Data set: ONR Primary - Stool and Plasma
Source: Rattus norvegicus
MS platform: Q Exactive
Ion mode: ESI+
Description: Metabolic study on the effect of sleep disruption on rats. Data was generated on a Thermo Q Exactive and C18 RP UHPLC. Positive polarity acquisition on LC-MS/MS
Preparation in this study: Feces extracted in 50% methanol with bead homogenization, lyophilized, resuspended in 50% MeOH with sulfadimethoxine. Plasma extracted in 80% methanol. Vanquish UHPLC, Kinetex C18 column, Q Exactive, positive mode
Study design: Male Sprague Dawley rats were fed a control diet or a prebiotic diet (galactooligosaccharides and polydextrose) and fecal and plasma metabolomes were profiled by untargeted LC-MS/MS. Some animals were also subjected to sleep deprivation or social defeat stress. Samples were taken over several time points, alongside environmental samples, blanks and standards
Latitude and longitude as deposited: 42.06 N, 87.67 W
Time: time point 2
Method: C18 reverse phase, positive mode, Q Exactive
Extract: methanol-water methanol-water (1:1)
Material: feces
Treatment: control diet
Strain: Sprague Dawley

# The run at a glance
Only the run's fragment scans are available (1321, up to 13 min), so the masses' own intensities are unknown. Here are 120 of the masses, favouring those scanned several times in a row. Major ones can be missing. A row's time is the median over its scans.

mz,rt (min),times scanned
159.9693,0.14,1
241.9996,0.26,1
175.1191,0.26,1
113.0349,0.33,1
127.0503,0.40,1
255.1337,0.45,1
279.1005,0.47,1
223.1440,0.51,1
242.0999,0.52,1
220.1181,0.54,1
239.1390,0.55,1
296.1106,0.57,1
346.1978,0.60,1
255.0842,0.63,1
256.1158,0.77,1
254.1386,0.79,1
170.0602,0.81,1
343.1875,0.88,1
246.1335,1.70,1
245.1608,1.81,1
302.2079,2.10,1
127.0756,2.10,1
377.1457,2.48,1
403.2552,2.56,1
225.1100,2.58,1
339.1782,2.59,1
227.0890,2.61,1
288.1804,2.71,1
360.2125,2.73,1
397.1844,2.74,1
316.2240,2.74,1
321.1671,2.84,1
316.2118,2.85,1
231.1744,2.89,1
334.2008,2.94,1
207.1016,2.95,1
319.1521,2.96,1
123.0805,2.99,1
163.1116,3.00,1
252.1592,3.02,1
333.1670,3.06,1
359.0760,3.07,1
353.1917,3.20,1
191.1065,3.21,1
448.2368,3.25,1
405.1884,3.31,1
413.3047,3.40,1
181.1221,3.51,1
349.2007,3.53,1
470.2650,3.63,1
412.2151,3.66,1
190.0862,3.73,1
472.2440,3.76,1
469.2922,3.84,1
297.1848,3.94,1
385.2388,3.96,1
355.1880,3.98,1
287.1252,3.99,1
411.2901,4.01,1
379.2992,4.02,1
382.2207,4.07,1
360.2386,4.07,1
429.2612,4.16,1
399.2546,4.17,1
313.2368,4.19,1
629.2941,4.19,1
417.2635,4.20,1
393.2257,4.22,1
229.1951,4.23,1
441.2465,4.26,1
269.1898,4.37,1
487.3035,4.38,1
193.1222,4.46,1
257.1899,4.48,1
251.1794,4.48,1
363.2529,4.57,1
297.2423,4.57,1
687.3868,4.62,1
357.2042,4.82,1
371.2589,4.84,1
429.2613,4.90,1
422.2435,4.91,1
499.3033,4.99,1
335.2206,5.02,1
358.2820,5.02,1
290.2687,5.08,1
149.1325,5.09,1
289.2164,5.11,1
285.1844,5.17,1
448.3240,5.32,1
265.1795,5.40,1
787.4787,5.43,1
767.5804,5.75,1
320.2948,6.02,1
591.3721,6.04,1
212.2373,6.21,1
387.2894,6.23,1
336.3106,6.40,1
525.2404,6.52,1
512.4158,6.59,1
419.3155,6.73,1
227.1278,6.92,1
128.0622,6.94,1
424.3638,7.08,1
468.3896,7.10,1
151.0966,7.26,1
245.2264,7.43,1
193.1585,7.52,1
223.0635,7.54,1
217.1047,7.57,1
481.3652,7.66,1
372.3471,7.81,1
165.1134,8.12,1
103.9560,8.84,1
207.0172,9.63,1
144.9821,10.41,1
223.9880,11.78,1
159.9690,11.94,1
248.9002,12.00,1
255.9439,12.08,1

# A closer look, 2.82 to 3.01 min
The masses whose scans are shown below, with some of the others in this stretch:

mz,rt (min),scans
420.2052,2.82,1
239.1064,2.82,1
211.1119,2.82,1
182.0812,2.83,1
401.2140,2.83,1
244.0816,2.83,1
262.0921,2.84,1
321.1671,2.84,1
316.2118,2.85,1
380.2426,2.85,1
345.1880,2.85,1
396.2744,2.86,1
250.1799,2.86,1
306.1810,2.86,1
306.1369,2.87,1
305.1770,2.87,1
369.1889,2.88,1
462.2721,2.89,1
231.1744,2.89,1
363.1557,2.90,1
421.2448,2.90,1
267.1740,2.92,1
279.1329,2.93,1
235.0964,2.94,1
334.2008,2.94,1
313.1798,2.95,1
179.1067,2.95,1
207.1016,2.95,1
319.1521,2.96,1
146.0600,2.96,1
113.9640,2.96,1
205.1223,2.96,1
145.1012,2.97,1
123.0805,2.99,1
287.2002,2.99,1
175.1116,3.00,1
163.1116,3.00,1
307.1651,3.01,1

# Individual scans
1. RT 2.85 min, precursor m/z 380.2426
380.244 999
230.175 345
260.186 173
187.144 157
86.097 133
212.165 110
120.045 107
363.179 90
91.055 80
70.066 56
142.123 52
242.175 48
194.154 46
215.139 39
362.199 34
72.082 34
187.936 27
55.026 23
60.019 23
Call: Fragments with one fitting formula: 142.123 C8H16NO+, 91.055 C7H7+, 86.097 C5H12N+, 70.066 C4H8N+. Commonly read as 91.055 (benzyl or tropylium), 86.097 (leucine or isoleucine immonium), 70.066 (proline immonium), though other structures fit. No confident formula. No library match.

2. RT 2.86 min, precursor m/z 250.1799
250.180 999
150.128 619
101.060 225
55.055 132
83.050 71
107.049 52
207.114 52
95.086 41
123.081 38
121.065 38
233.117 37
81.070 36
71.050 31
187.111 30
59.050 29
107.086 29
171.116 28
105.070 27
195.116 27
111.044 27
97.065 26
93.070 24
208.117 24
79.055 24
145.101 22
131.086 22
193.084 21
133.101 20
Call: Ion formula C15H24NO2+; adduct and structure open. Confidence 1.00.
Fragment ions:
- 250.180 = C15H24NO2+ precursor
- 171.116 = C13H15+
- 150.128 = C10H16N+
- 123.081 = C8H11O+
- 121.065 = C8H9O+
- 111.044 = C6H7O2+
- 107.086 = C8H11+
- 107.049 = C7H7O+
- 105.070 = C8H9+
- 101.060 = C5H9O2+
- 97.065 = C6H9O+
- 95.086 = C7H11+
- 83.050 = C5H7O+
- 81.070 = C6H9+
- 71.050 = C4H7O+
- 59.050 = C3H7O+
- 55.055 = C4H7+

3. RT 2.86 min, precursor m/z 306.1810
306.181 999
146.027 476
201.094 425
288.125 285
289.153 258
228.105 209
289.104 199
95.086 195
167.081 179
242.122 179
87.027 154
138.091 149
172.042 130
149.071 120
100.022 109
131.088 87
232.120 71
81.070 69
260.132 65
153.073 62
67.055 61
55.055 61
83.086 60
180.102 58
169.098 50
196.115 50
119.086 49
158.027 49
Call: Tentative composition C16H24N3O3+. This scan alone may not settle the call.

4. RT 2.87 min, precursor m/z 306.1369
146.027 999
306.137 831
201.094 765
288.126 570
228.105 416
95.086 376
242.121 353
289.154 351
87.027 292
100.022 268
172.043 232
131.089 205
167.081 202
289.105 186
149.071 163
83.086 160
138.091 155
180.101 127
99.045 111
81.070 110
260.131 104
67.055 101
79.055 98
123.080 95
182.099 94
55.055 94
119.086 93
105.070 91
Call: C13H24NO5S+; most likely C13H23NO5S as [M+H]+. No structure assigned. Confidence 0.93. Class: Carboxylic acids and derivatives.
Fragment ions:
- 306.137 = C13H24NO5S+ precursor
- 288.126 = C13H22NO4S+ (H2O lost)
- 260.131 = C12H22NO3S+ (CH2O2 lost)
- 242.121 = C12H20NO2S+ (CH2O2 + H2O lost)
- 228.105 = C11H18NO2S+ (C2H6O3 lost)
- 201.094 = C10H17O2S+
- 182.099 = C10H16NS+
- 180.101 = C10H14NO2+
- 172.043 = C7H10NO2S+
- 146.027 = C5H8NO2S+
- 138.091 = C8H12NO+
- 131.089 = C7H15S+
- 123.080 = C8H11O+
- 119.086 = C9H11+
- 105.070 = C8H9+
- 100.022 = C4H6NS+
- 99.045 = C5H7O2+
- 95.086 = C7H11+
- 87.027 = C4H7S+
- 83.086 = C6H11+
- 81.070 = C6H9+
- 79.055 = C6H7+
- 67.055 = C5H7+
- 55.055 = C4H7+

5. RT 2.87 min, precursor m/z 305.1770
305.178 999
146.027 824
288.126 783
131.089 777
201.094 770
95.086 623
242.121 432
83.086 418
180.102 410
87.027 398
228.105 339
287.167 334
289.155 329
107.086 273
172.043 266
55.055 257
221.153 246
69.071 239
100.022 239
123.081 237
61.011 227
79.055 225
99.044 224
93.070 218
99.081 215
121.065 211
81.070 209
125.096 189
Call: Neutral losses: H2O to 287.167. Fragments with one fitting formula: 125.096 C8H13O+, 107.086 C8H11+, 99.081 C6H11O+, 99.044 C5H7O2+, 95.086 C7H11+, 93.070 C7H9+, 83.086 C6H11+, 81.070 C6H9+, 79.055 C6H7+. No confident formula. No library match.

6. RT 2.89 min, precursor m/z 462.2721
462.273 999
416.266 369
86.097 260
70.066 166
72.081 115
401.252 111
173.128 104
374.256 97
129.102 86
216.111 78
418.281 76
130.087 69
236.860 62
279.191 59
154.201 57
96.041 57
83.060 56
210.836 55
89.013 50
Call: Fragments with one fitting formula: 173.128 C8H17N2O2+, 130.087 C6H12NO2+, 129.102 C6H13N2O+, 86.097 C5H12N+, 83.060 C4H7N2+, 72.081 C4H10N+. Commonly read as 86.097 (leucine or isoleucine immonium), though other structures fit. No confident formula. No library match.

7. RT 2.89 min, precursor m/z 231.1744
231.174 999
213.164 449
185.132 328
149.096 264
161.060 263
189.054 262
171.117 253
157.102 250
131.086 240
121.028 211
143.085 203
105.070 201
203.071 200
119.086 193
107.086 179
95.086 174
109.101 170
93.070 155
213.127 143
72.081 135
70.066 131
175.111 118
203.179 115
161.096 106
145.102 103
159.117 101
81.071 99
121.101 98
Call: Neutral losses: H2O to 213.164, CO to 203.179, C2H6O to 185.132, C4H8 to 175.111. Fragments with one fitting formula: 171.117 C13H15+, 159.117 C12H15+, 157.102 C12H13+, 149.096 C10H13O+, 145.102 C11H13+, 143.085 C11H11+, 131.086 C10H11+, 121.101 C9H13+, 119.086 C9H11+, 109.101 C8H13+, 107.086 C8H11+, 105.070 C8H9+, 95.086 C7H11+, 93.070 C7H9+, 81.071 C6H9+. No confident formula. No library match.

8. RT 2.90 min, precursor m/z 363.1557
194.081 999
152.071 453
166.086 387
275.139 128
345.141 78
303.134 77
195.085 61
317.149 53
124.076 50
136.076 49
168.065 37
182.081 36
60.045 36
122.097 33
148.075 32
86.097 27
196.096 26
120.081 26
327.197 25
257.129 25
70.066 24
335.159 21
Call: Tentative composition C18H23N2O6+. Confidence 0.50.
Fragment ions:
- 303.134 = C16H19N2O4+ (C2H4O2 lost)
- 194.081 = C10H12NO3+
- 166.086 = C9H12NO2+
- 152.071 = C8H10NO2+
- 136.076 = C8H10NO+
- 124.076 = C7H10NO+

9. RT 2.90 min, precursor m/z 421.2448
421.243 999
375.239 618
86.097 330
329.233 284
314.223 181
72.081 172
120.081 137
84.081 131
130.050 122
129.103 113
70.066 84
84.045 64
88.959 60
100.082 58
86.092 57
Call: Neutral losses: CH2O2 to 375.239. Formula candidates: C21H33N4O5+, score 0.63. The first would be C21H32N4O5 as [M+H]+. If C21H33N4O5+: assigned ions: 375.239 C20H31N4O3+, 314.223 C19H28N3O+, 130.050 C5H8NO3+, 129.103 C6H13N2O+, 120.081 C8H10N+, 86.097 C5H12N+, 84.081 C5H10N+, 84.045 C4H6NO+, 72.081 C4H10N+, 70.066 C4H8N+. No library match.

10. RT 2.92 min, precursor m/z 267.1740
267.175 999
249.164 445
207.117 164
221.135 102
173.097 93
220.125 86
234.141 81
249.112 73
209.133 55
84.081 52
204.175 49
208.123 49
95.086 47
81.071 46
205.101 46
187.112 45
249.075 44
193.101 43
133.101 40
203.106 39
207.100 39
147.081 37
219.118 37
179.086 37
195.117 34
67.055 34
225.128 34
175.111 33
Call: Precursor ion composition C19H23O+; no structure assigned.
Fragment ions:
- 267.175 = C19H23O+ precursor
- 249.164 = C19H21+ (H2O lost)
- 234.141 = C18H18+•
- 225.128 = C16H17O+ (C3H6 lost)
- 220.125 = C17H16+•
- 219.118 = C17H15+
- 209.133 = C16H17+ (C3H6O lost)
- 207.117 = C16H15+ (C3H8O lost)
- 205.101 = C16H13+
- 195.117 = C15H15+ (C4H8O lost)
- 193.101 = C15H13+ (C4H10O lost)
- 187.112 = C13H15O+ (C6H8 lost)
- 179.086 = C14H11+ (C5H12O lost)
- 175.111 = C12H15O+ (C7H8 lost)
- 173.097 = C12H13O+ (C7H10 lost)
- 147.081 = C10H11O+
- 133.101 = C10H13+
- 95.086 = C7H11+
- 81.071 = C6H9+
- 67.055 = C5H7+

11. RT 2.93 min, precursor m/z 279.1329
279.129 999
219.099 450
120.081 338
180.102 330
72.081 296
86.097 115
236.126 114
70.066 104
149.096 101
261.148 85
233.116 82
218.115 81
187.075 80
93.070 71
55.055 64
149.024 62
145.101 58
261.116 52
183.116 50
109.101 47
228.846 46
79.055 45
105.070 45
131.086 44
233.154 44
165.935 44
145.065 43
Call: Fragments with one fitting formula: 149.096 C10H13O+, 131.086 C10H11+, 120.081 C8H10N+, 105.070 C8H9+, 93.070 C7H9+, 86.097 C5H12N+, 79.055 C6H7+, 72.081 C4H10N+. Commonly read as 120.081 (phenylalanine immonium), 86.097 (leucine or isoleucine immonium), though other structures fit. No confident formula. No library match.

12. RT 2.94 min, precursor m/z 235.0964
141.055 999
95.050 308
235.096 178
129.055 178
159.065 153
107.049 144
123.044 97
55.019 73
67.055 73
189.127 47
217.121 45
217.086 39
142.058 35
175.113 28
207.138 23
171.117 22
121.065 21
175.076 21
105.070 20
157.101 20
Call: Ion formula C13H15O4+; adduct and structure open. Confidence 1.00.
Fragment ions:
- 235.096 = C13H15O4+ precursor
- 159.065 = C7H11O4+ (C6H4 lost)
- 141.055 = C7H9O3+ (C6H6O lost)
- 129.055 = C6H9O3+
- 123.044 = C7H7O2+
- 107.049 = C7H7O+
- 95.050 = C6H7O+
- 67.055 = C5H7+
- 55.019 = C3H3O+

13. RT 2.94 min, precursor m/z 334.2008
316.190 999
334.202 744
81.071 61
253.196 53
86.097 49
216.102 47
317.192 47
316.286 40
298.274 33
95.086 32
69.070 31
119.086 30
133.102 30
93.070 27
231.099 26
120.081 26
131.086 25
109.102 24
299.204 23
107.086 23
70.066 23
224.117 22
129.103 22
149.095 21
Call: Ion formula C19H28NO4+; adduct and structure open.

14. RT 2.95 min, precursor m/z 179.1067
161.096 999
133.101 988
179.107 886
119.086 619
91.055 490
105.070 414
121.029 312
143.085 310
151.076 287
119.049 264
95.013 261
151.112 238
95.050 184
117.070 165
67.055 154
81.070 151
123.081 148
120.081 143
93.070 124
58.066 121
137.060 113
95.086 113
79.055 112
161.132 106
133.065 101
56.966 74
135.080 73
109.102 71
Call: Neutral losses: H2O to 161.096, 2 H2O to 143.085, CH2O2 to 133.101, C2H4O2 to 119.086. Fragments with one fitting formula: 161.096 C11H13O+, 151.112 C10H15O+, 151.076 C9H11O2+, 133.101 C10H13+, 133.065 C9H9O+, 123.081 C8H11O+, 120.081 C8H10N+, 119.086 C9H11+, 117.070 C9H9+, 109.102 C8H13+, 105.070 C8H9+, 95.086 C7H11+, 95.050 C6H7O+, 95.013 C5H3O2+, 93.070 C7H9+, 91.055 C7H7+, 81.070 C6H9+, 79.055 C6H7+, 67.055 C5H7+. Commonly read as 91.055 (benzyl or tropylium), though other structures fit. No confident formula. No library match.

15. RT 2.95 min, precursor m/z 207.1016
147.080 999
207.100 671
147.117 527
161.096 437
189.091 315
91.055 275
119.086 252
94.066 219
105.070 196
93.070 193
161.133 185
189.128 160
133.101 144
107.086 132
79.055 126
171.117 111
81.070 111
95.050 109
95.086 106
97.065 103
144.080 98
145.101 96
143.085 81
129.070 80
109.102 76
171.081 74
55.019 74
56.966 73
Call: Neutral losses: H2O to 189.091, CH2O2 to 161.096, C2H4O2 to 147.080, C2H2O3 to 133.101. Fragments with one fitting formula: 147.117 C11H15+, 147.080 C10H11O+, 133.101 C10H13+, 129.070 C10H9+, 119.086 C9H11+, 107.086 C8H11+, 105.070 C8H9+, 97.065 C6H9O+, 95.086 C7H11+, 95.050 C6H7O+, 93.070 C7H9+, 91.055 C7H7+, 81.070 C6H9+, 79.055 C6H7+. Commonly read as 91.055 (benzyl or tropylium), though other structures fit. No confident formula. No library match.

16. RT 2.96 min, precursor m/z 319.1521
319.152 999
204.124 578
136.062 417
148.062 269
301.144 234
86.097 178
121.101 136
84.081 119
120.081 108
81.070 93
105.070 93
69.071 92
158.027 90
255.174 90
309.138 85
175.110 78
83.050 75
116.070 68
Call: Fragments with one fitting formula: 148.062 C6H6N5+, 136.062 C5H6N5+, 121.101 C9H13+, 120.081 C8H10N+, 105.070 C8H9+, 86.097 C5H12N+, 84.081 C5H10N+, 83.050 C5H7O+, 81.070 C6H9+. Commonly read as 136.062 (protonated adenine), 120.081 (phenylalanine immonium), 86.097 (leucine or isoleucine immonium), though other structures fit. No confident formula. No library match.

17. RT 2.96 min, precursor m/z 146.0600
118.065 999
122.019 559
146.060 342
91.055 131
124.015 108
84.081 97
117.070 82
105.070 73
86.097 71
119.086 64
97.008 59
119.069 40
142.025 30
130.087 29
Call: Tentative composition C9H8NO+. Confidence 0.88.
Fragment ions:
- 146.060 = C9H8NO+ precursor
- 118.065 = C8H8N+ (CO lost)
- 91.055 = C7H7+ (C2HNO lost)

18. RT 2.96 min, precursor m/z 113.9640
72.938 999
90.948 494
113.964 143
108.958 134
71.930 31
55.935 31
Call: Likely iron adduct ion: FeC2H4NO+. Confidence 0.97.

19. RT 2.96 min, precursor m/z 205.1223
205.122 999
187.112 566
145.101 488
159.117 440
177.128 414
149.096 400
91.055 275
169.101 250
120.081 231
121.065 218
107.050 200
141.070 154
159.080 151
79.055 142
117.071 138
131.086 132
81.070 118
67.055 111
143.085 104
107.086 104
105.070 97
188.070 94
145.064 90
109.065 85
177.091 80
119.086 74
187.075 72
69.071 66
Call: Precursor ion composition C13H17O2+; no structure assigned.
Fragment ions:
- 205.122 = C13H17O2+ precursor
- 187.112 = C13H15O+ (H2O lost)
- 177.128 = C12H17O+ (CO lost)
- 177.091 = C11H13O2+ (C2H4 lost)
- 169.101 = C13H13+ (2 H2O lost)
- 159.117 = C12H15+ (CH2O2 lost)
- 159.080 = C11H11O+ (C2H6O lost)
- 149.096 = C10H13O+ (C3H4O lost)
- 145.101 = C11H13+ (C2H4O2 lost)
- 145.064 = C10H9O+ (C3H8O lost)
- 143.085 = C11H11+ (C2H6O2 lost)
- 141.070 = C11H9+
- 131.086 = C10H11+ (C3H6O2 lost)
- 121.065 = C8H9O+ (C5H8O lost)
- 119.086 = C9H11+ (C4H6O2 lost)
- 117.071 = C9H9+ (C4H8O2 lost)
- 109.065 = C7H9O+ (C6H8O lost)
- 107.086 = C8H11+ (C5H6O2 lost)
- 107.050 = C7H7O+ (C6H10O lost)
- 105.070 = C8H9+
- 91.055 = C7H7+
- 81.070 = C6H9+
- 79.055 = C6H7+
- 69.071 = C5H9+
- 67.055 = C5H7+

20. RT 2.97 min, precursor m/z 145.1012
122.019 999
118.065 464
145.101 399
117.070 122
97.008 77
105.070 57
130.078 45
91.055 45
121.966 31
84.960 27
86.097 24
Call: Ion formula C11H13+; adduct and structure open. This scan alone may not settle the call. Some main peaks are unassigned, so the spectrum may be mixed.

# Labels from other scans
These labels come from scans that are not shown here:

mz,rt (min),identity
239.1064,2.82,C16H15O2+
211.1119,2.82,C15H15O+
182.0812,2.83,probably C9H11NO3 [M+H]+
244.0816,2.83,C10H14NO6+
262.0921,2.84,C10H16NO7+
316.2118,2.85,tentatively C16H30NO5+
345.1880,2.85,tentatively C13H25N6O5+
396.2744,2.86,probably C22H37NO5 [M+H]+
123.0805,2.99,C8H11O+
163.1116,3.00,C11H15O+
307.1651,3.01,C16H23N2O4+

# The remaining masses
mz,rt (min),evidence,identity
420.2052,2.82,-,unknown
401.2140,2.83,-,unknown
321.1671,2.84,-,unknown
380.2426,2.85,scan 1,unknown
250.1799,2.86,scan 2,C15H24NO2+
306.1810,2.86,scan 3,tentatively C16H24N3O3+
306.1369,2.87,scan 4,probably C13H23NO5S [M+H]+
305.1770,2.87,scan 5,unknown
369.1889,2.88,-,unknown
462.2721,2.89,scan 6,unknown
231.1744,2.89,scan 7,unknown
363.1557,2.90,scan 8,tentatively C18H23N2O6+
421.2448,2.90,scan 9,unknown
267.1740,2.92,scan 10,C19H23O+
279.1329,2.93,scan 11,unknown
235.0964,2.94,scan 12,C13H15O4+
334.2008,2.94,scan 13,probably C19H28NO4+
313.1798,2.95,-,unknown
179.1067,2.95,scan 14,unknown
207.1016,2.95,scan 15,unknown
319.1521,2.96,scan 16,unknown
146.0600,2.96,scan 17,tentatively C9H8NO+
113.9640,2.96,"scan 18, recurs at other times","probably an iron adduct ion (perhaps background, or a peak's tail)"
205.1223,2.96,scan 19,C13H17O2+
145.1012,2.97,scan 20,probably C11H13+ (the spectrum may be mixed)
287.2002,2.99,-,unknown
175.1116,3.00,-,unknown